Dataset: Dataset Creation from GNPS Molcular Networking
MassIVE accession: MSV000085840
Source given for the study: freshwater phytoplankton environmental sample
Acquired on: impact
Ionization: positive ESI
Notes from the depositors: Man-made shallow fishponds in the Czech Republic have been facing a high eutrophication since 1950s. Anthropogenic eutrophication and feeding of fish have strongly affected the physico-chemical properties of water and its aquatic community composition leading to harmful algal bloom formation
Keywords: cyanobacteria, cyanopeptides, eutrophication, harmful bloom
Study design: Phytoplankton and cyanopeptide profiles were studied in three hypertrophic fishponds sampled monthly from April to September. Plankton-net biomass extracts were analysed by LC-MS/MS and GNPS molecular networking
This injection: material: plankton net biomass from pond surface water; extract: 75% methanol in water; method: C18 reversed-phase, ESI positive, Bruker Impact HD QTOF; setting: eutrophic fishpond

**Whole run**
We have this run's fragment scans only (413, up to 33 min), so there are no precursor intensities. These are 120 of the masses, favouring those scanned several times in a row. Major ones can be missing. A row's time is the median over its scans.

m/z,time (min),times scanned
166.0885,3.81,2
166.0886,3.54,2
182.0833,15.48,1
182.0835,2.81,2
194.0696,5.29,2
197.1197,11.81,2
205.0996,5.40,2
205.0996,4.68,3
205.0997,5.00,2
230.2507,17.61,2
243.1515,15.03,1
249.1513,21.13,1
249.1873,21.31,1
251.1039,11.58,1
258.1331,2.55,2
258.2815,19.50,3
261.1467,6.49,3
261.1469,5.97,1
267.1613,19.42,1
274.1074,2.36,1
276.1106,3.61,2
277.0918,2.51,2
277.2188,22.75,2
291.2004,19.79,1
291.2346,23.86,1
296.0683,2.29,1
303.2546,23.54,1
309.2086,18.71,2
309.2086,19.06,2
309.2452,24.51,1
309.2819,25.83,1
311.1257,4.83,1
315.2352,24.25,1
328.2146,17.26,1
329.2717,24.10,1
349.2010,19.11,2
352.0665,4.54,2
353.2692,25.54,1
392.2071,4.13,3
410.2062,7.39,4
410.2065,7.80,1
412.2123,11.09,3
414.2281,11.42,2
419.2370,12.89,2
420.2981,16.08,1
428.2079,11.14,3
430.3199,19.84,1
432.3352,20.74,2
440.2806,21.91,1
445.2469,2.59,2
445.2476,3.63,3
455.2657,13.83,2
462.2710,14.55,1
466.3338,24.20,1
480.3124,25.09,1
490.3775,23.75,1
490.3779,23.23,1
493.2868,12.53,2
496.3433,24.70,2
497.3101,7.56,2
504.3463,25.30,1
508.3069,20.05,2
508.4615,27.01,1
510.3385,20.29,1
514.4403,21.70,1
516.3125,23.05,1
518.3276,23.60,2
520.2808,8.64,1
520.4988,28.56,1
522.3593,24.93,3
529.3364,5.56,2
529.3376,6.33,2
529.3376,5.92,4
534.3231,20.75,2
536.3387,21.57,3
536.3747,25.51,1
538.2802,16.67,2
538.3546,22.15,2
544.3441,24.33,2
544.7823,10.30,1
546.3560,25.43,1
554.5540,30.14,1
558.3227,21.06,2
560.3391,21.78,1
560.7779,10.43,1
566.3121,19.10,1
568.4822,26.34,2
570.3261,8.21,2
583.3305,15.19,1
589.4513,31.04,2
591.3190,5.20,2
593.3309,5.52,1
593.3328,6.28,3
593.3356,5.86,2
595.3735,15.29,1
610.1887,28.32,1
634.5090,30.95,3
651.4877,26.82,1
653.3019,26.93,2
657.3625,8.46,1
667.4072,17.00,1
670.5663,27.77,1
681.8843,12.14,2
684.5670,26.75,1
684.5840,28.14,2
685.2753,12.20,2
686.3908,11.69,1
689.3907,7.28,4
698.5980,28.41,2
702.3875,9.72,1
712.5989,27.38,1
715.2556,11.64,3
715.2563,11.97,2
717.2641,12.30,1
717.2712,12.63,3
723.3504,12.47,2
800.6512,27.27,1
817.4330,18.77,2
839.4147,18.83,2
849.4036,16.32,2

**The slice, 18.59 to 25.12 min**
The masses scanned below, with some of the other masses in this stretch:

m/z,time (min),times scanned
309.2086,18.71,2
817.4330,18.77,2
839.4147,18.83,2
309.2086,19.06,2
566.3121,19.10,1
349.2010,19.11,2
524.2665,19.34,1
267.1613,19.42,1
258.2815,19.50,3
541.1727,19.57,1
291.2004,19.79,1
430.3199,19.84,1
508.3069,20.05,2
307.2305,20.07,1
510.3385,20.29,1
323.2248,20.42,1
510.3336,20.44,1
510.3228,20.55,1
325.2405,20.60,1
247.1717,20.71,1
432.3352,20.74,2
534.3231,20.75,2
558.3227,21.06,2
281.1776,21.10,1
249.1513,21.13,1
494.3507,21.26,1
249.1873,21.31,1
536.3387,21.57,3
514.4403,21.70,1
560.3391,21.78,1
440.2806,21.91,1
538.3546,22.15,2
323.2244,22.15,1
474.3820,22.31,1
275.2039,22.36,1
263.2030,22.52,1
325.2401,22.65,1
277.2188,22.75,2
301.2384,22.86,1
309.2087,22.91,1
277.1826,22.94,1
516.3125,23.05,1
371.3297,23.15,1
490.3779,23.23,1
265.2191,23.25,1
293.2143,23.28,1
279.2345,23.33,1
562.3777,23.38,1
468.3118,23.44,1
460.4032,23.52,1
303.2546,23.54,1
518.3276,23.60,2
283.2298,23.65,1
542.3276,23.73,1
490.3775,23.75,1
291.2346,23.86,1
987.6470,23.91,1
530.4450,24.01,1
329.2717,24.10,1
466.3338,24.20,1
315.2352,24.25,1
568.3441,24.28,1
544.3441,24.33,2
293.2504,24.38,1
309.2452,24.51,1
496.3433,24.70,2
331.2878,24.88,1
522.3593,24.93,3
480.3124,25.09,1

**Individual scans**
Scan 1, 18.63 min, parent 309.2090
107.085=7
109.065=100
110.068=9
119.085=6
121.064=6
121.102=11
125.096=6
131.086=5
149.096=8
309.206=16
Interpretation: Ion formula C18H29O4+; adduct and structure open. Estimated probability 0.98.
Annotated peaks: 107.085: C8H11+; 109.065: C7H9O+; 119.085: C9H11+; 121.064: C8H9O+; 121.102: C9H13+; 125.096: C8H13O+; 131.086: C10H11+; 149.096: C10H13O+; 309.206: precursor

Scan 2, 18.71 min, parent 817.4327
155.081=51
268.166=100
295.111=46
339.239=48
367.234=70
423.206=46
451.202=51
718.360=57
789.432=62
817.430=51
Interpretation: C39H61N8O9S+; most likely C39H60N8O9S as [M+H]+. No structure assigned. Estimated probability 0.96.
Annotated peaks: 155.081: C7H11N2O2+; 268.166: C13H22N3O3+; 339.239: C17H31N4O3+; 718.360: C34H52N7O8S+ (loss of C5H9NO); 789.432: C38H61N8O8S+ (loss of CO); 817.430: precursor

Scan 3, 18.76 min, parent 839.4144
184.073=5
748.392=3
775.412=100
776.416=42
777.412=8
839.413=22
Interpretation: Appears at about the same time as scan 2, and together they fit one molecule, C39H60N8O9S, as [M+H]+ there and [M+Na]+ here. So this ion is probably C39H60N8NaO9S+.

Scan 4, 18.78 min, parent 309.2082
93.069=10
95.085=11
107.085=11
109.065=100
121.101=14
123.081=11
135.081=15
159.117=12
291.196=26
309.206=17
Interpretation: Ion formula C18H29O4+; adduct and structure open. Estimated probability 0.98.
Annotated peaks: 93.069: C7H9+; 95.085: C7H11+; 107.085: C8H11+; 109.065: C7H9O+; 121.101: C9H13+; 123.081: C8H11O+; 135.081: C9H11O+; 159.117: C12H15+; 291.196: C18H27O3+ (loss of H2O); 309.206: precursor

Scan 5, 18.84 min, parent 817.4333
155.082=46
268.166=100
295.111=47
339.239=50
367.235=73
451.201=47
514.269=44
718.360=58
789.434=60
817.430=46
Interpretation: C39H61N8O9S+; most likely C39H60N8O9S as [M+H]+. No structure assigned. Estimated probability 0.96. Likely class: Carboxylic acids and derivatives.
Annotated peaks: 155.082: C7H11N2O2+; 268.166: C13H22N3O3+; 718.360: C34H52N7O8S+ (loss of C5H9NO); 789.434: C38H61N8O8S+ (loss of CO); 817.430: precursor

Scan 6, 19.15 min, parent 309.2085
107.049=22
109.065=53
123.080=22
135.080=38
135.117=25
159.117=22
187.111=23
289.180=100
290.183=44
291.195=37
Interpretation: Ion formula C18H29O4+; adduct and structure open. Estimated probability 0.98.
Annotated peaks: 107.049: C7H7O+; 109.065: C7H9O+; 123.080: C8H11O+; 135.080: C9H11O+; 135.117: C10H15+; 159.117: C12H15+; 291.195: C18H27O3+ (loss of H2O)

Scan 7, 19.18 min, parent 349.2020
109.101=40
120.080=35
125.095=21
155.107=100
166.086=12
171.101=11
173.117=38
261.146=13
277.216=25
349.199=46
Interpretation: Low-mass fragments fit 155.107 C9H15O2+, 120.080 C8H10N+, 109.101 C8H13+. Often a marker: 120.080 (phenylalanine immonium); isomers are possible. Formula: undetermined. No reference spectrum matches.

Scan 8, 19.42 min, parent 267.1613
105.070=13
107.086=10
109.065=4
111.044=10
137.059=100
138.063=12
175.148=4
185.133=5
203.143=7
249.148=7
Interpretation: Ion formula C15H23O4+; adduct and structure open. Estimated probability 1.00.
Annotated peaks: 105.070: C8H9+; 107.086: C8H11+; 109.065: C7H9O+; 111.044: C6H7O2+; 137.059: C8H9O2+; 175.148: C13H19+ (loss of C2H4O4); 185.133: C14H17+; 203.143: C14H19O+ (loss of CH2O2 + H2O); 249.148: C15H21O3+ (loss of H2O)

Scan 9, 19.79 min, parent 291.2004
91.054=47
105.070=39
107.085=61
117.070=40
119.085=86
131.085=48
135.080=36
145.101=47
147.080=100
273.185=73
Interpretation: Low-mass fragments fit 91.054 C7H7+. Often a marker: 91.054 (benzyl or tropylium); isomers are possible. Formula: undetermined. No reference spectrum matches.

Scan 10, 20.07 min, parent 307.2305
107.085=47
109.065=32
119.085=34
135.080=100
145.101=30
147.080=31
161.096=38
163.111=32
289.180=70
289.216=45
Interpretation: C19H31O3+; most likely C19H30O3 as [M+H]+. No structure assigned. Estimated probability 0.72.
Annotated peaks: 107.085: C8H11+; 109.065: C7H9O+; 119.085: C9H11+; 135.080: C9H11O+; 145.101: C11H13+; 147.080: C10H11O+; 161.096: C11H13O+; 163.111: C11H15O+; 289.216: C19H29O2+ (loss of H2O)

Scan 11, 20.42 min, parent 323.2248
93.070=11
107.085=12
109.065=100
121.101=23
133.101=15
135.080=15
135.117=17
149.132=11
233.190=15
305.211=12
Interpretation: Ion formula C19H31O4+; adduct and structure open. Estimated probability 0.95.
Annotated peaks: 93.070: C7H9+; 107.085: C8H11+; 109.065: C7H9O+; 121.101: C9H13+; 133.101: C10H13+; 135.080: C9H11O+; 135.117: C10H15+; 149.132: C11H17+; 233.190: C16H25O+ (loss of C3H6O3); 305.211: C19H29O3+ (loss of H2O)

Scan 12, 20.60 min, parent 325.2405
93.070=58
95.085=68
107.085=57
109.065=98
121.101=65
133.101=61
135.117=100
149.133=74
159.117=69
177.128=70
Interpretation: Tentative composition C19H33O4+. Estimated probability 0.80.
Annotated peaks: 93.070: C7H9+; 95.085: C7H11+; 107.085: C8H11+; 109.065: C7H9O+; 121.101: C9H13+; 133.101: C10H13+; 135.117: C10H15+; 149.133: C11H17+; 159.117: C12H15+; 177.128: C12H17O+

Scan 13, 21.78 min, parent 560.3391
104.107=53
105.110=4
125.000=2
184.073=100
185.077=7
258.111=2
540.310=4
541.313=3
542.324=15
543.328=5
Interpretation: C28H51NO8P+; most likely C28H50NO8P as [M+H]+. No structure assigned. Estimated probability 0.99. Likely class: Glycerophospholipids.
Annotated peaks: 104.107: C5H14NO+; 184.073: C5H15NO4P+; 542.324: C28H49NO7P+ (loss of H2O)

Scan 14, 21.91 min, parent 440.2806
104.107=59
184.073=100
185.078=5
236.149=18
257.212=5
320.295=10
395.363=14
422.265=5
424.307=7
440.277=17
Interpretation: Level 3: LPC 12:0 | C20H42NO7P | [M+H]+.
Annotated peaks: 104.107: C5H14NO+; 184.073: C5H15NO4P+; 422.265: C20H41NO6P+ (loss of H2O); 440.277: precursor

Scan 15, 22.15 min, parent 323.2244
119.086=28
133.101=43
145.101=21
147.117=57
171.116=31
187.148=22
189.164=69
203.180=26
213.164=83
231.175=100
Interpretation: Ion formula C19H31O4+; adduct and structure open. Estimated probability 1.00.
Annotated peaks: 119.086: C9H11+; 133.101: C10H13+; 145.101: C11H13+; 147.117: C11H15+; 171.116: C13H15+; 187.148: C14H19+; 189.164: C14H21+; 203.180: C15H23+; 213.164: C16H21+; 231.175: C16H23O+ (loss of C3H8O3)

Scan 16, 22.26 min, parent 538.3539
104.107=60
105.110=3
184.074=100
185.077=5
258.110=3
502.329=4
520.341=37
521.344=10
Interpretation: C26H53NO8P+; most likely C26H52NO8P as [M+H]+. No structure assigned. Estimated probability 0.96. Likely class: Glycerophospholipids.
Annotated peaks: 104.107: C5H14NO+; 184.074: C5H15NO4P+; 502.329: C26H49NO6P+ (loss of 2 H2O); 520.341: C26H51NO7P+ (loss of H2O)

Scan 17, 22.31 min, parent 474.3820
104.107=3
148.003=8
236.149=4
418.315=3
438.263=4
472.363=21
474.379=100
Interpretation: Neutral losses: C4H8 to 418.315. Low-mass fragments fit 104.107 C5H14NO+. Often a marker: 104.107 (choline); isomers are possible. Formula: undetermined. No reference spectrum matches.

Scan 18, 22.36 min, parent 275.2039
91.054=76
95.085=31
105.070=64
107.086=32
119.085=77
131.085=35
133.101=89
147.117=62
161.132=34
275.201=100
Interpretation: Ion formula C18H27O2+; adduct and structure open. Estimated probability 1.00. Likely class: Fatty Acyls.
Annotated peaks: 91.054: C7H7+; 95.085: C7H11+; 105.070: C8H9+; 107.086: C8H11+; 119.085: C9H11+; 131.085: C10H11+; 133.101: C10H13+; 147.117: C11H15+; 161.132: C12H17+; 275.201: precursor

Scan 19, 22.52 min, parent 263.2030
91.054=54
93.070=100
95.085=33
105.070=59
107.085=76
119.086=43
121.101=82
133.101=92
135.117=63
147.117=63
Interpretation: Ion formula C17H27O2+; adduct and structure open. Estimated probability 1.00.
Annotated peaks: 91.054: C7H7+; 93.070: C7H9+; 95.085: C7H11+; 105.070: C8H9+; 107.085: C8H11+; 119.086: C9H11+; 121.101: C9H13+; 133.101: C10H13+; 135.117: C10H15+; 147.117: C11H15+

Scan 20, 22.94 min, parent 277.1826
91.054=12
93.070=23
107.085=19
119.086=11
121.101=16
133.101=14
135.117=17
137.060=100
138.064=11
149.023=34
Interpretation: C17H25O3+; most likely C17H24O3 as [M+H]+. No structure assigned. Estimated probability 0.73.
Annotated peaks: 91.054: C7H7+; 93.070: C7H9+; 107.085: C8H11+; 119.086: C9H11+; 121.101: C9H13+; 133.101: C10H13+; 135.117: C10H15+; 137.060: C8H9O2+; 149.023: C8H5O3+

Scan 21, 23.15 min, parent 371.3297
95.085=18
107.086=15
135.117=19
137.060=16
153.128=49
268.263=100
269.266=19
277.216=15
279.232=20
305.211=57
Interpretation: Low-mass fragments fit 153.128 C10H17O+, 135.117 C10H15+, 107.086 C8H11+, 95.085 C7H11+. Formula: undetermined. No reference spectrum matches.

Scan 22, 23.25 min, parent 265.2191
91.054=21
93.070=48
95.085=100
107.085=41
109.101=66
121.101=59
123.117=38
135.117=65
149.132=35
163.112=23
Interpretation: A weak lead: FA 16:3 methyl ester, C17H28O2, [M+H]+. Estimated probability 0.57.
Annotated peaks: 91.054: C7H7+; 93.070: C7H9+; 95.085: C7H11+; 107.085: C8H11+; 109.101: C8H13+; 121.101: C9H13+; 123.117: C9H15+; 135.117: C10H15+; 149.132: C11H17+; 163.112: C11H15O+

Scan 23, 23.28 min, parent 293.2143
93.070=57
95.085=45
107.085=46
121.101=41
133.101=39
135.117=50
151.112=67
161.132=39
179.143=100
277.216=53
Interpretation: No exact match. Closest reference: FA 18:3;O ([M+H-H2O]+ 277.2162), shifted by +15.9949 (+O). 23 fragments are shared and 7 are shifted. Ion formula C18H29O3+. The link is tentative.
Annotated peaks: 93.070: C7H9+; 95.085: C7H11+; 107.085: C8H11+; 121.101: C9H13+; 133.101: C10H13+; 135.117: C10H15+; 151.112: C10H15O+; 161.132: C12H17+; 179.143: C12H19O+

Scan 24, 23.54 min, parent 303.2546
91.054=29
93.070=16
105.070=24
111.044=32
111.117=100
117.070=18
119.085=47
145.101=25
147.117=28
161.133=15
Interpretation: Tentative formulas, best first: C17H35O4+, score 0.86. Top candidate: [M+H]+ of C17H34O4. If C17H35O4+: peaks explained: 161.133 C12H17+, 147.117 C11H15+, 145.101 C11H13+, 119.085 C9H11+, 117.070 C9H9+, 111.117 C8H15+, 111.044 C6H7O2+, 105.070 C8H9+, 93.070 C7H9+, 91.054 C7H7+. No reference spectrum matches.

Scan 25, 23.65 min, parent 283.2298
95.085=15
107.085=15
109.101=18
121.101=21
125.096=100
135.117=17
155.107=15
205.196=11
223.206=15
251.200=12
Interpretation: A weak lead: FA 16:2;O methyl ester, C17H30O3, [M+H]+. Estimated probability 0.81.
Annotated peaks: 95.085: C7H11+; 107.085: C8H11+; 109.101: C8H13+; 121.101: C9H13+; 125.096: C8H13O+; 135.117: C10H15+; 155.107: C9H15O2+; 205.196: C15H25+ (loss of C2H6O3); 223.206: C15H27O+ (loss of C2H4O2); 251.200: C16H27O2+ (loss of CH4O)

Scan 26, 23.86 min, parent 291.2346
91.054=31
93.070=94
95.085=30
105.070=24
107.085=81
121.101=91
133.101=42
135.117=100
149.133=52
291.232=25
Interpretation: Ion formula C19H31O2+; adduct and structure open. Estimated probability 1.00. Likely class: Fatty Acyls.
Annotated peaks: 91.054: C7H7+; 93.070: C7H9+; 95.085: C7H11+; 105.070: C8H9+; 107.085: C8H11+; 121.101: C9H13+; 133.101: C10H13+; 135.117: C10H15+; 149.133: C11H17+; 291.232: precursor

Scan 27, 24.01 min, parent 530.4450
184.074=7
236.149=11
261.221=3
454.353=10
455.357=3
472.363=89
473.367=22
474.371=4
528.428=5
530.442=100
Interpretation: Tentative composition C30H60NO6+. This scan alone may not settle the call. Estimated probability 0.87.
Annotated peaks: 236.149: C10H22NO5+; 472.363: C26H50NO6+ (loss of C4H10); 530.442: precursor

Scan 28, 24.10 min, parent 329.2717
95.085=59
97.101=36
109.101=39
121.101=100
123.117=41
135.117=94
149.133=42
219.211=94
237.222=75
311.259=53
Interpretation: C19H37O4+; most likely C19H36O4 as [M+H]+. No structure assigned. Estimated probability 0.97. Likely class: Glycerolipids.
Annotated peaks: 95.085: C7H11+; 97.101: C7H13+; 109.101: C8H13+; 121.101: C9H13+; 123.117: C9H15+; 135.117: C10H15+; 149.133: C11H17+; 219.211: C16H27+; 237.222: C16H29O+ (loss of C3H8O3); 311.259: C19H35O3+ (loss of H2O)

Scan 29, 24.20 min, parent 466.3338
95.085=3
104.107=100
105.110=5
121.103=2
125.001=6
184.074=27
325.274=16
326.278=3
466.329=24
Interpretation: A weak lead: LPC O-15:1, C23H48NO6P, [M+H]+. Estimated probability 0.65.
Annotated peaks: 104.107: C5H14NO+; 184.074: C5H15NO4P+; 325.274: C20H37O3+; 466.329: precursor

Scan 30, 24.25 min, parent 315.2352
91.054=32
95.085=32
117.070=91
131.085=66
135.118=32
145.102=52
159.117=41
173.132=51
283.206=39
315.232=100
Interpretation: A weak lead: FA 20:5;O methyl ester, C21H32O3, [M+H-H2O]+. Estimated probability 0.83.
Annotated peaks: 91.054: C7H7+; 95.085: C7H11+; 117.070: C9H9+; 131.085: C10H11+; 145.102: C11H13+; 159.117: C12H15+; 173.132: C13H17+; 283.206: C20H27O+ (loss of CH4O); 315.232: precursor

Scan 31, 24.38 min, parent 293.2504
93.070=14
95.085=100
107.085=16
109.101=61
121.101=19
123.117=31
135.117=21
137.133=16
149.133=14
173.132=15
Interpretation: C19H33O2+; most likely C19H32O2 as [M+H]+. No structure assigned. Estimated probability 0.91.
Annotated peaks: 93.070: C7H9+; 95.085: C7H11+; 107.085: C8H11+; 109.101: C8H13+; 121.101: C9H13+; 123.117: C9H15+; 135.117: C10H15+; 137.133: C10H17+; 149.133: C11H17+

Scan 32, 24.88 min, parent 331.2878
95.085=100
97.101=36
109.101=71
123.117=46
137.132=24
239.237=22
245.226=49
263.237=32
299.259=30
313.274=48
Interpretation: C19H39O4+; most likely C19H38O4 as [M+H]+. No structure assigned. Estimated probability 0.96.
Annotated peaks: 95.085: C7H11+; 97.101: C7H13+; 109.101: C8H13+; 123.117: C9H15+; 137.132: C10H17+; 239.237: C16H31O+ (loss of C3H8O3); 245.226: C18H29+; 263.237: C18H31O+; 299.259: C18H35O3+ (loss of CH4O); 313.274: C19H37O3+ (loss of H2O)
Candidates for C19H38O4 [M+H]+, with the chance of each: 1-O-(2R-methoxy-4Z-pentadecenyl)-glycerol, CCCCCCCCCCC=CCC(COCC(O)CO)OC: 0.06; other: 0.94

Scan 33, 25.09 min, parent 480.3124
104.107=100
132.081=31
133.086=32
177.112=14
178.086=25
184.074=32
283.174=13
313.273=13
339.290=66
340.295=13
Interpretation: Ion formula C23H47NO7P+; adduct and structure open. Estimated probability 0.96. Likely class: Glycerophospholipids.
Annotated peaks: 104.107: C5H14NO+; 132.081: C9H10N+; 133.086: C6H13O3+; 177.112: C8H17O4+; 178.086: C10H12NO2+; 184.074: C5H15NO4P+; 313.273: C19H37O3+; 339.290: C21H39O3+

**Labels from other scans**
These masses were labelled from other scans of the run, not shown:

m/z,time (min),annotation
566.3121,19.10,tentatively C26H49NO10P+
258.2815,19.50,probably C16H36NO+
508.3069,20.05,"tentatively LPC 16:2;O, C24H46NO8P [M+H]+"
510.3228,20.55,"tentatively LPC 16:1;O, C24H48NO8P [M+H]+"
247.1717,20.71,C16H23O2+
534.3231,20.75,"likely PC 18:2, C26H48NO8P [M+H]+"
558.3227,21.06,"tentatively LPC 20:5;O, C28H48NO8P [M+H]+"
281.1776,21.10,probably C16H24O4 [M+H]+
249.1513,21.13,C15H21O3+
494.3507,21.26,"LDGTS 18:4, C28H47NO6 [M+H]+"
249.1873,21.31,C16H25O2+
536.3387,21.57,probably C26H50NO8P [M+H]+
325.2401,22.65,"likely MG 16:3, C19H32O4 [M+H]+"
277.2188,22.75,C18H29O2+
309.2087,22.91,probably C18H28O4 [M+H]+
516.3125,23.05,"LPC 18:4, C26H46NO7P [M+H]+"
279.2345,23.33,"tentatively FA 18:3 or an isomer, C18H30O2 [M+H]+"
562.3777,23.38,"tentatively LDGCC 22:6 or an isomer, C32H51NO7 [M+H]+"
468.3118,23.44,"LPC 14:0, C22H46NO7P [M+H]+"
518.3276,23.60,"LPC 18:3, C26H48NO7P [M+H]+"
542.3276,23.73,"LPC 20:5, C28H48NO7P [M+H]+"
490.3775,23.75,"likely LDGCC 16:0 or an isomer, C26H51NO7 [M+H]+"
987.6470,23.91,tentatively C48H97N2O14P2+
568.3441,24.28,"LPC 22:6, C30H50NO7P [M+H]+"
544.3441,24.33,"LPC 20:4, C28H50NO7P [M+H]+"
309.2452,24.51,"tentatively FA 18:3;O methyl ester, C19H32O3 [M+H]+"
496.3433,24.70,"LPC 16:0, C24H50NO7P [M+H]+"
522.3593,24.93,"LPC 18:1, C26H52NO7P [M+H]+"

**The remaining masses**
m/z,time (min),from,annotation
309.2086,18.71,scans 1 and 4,C18H29O4+
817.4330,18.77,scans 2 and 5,probably C39H60N8O9S [M+H]+
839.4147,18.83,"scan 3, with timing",probably [M+Na]+ of the molecule that gives 817.4330 (C39H60N8O9S)
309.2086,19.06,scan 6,C18H29O4+
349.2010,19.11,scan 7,not assigned
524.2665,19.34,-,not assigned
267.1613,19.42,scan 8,C15H23O4+
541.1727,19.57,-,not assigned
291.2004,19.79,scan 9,not assigned
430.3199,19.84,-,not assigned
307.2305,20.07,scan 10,probably C19H30O3 [M+H]+
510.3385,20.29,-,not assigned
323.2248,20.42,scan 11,C19H31O4+
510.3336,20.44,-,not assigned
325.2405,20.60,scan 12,tentatively C19H33O4+
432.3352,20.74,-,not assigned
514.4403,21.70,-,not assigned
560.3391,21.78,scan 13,probably C28H50NO8P [M+H]+
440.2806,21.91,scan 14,"LPC 12:0, C20H42NO7P [M+H]+"
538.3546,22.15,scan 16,probably C26H52NO8P [M+H]+
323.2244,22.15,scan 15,C19H31O4+
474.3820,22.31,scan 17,not assigned
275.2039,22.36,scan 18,C18H27O2+
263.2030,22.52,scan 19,C17H27O2+
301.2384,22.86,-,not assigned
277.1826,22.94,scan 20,probably C17H24O3 [M+H]+
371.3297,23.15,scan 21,not assigned
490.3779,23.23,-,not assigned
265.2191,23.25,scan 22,"tentatively FA 16:3 methyl ester, C17H28O2 [M+H]+"
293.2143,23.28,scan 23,C18H29O3+
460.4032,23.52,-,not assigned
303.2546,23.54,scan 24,not assigned
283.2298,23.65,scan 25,"tentatively FA 16:2;O methyl ester, C17H30O3 [M+H]+"
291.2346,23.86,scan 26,C19H31O2+
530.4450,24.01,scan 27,tentatively C30H60NO6+
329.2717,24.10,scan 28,probably C19H36O4 [M+H]+
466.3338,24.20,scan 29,"tentatively LPC O-15:1, C23H48NO6P [M+H]+"
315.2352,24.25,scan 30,"tentatively FA 20:5;O methyl ester, C21H32O3 [M+H-H2O]+"
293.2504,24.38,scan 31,probably C19H32O2 [M+H]+
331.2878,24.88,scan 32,probably C19H38O4 [M+H]+
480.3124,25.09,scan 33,C23H47NO7P+

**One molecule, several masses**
- At 18.77 min, 2 masses probably come from one molecule, C39H60N8O9S: 817.4330 [M+H]+ and 839.4147 [M+Na]+.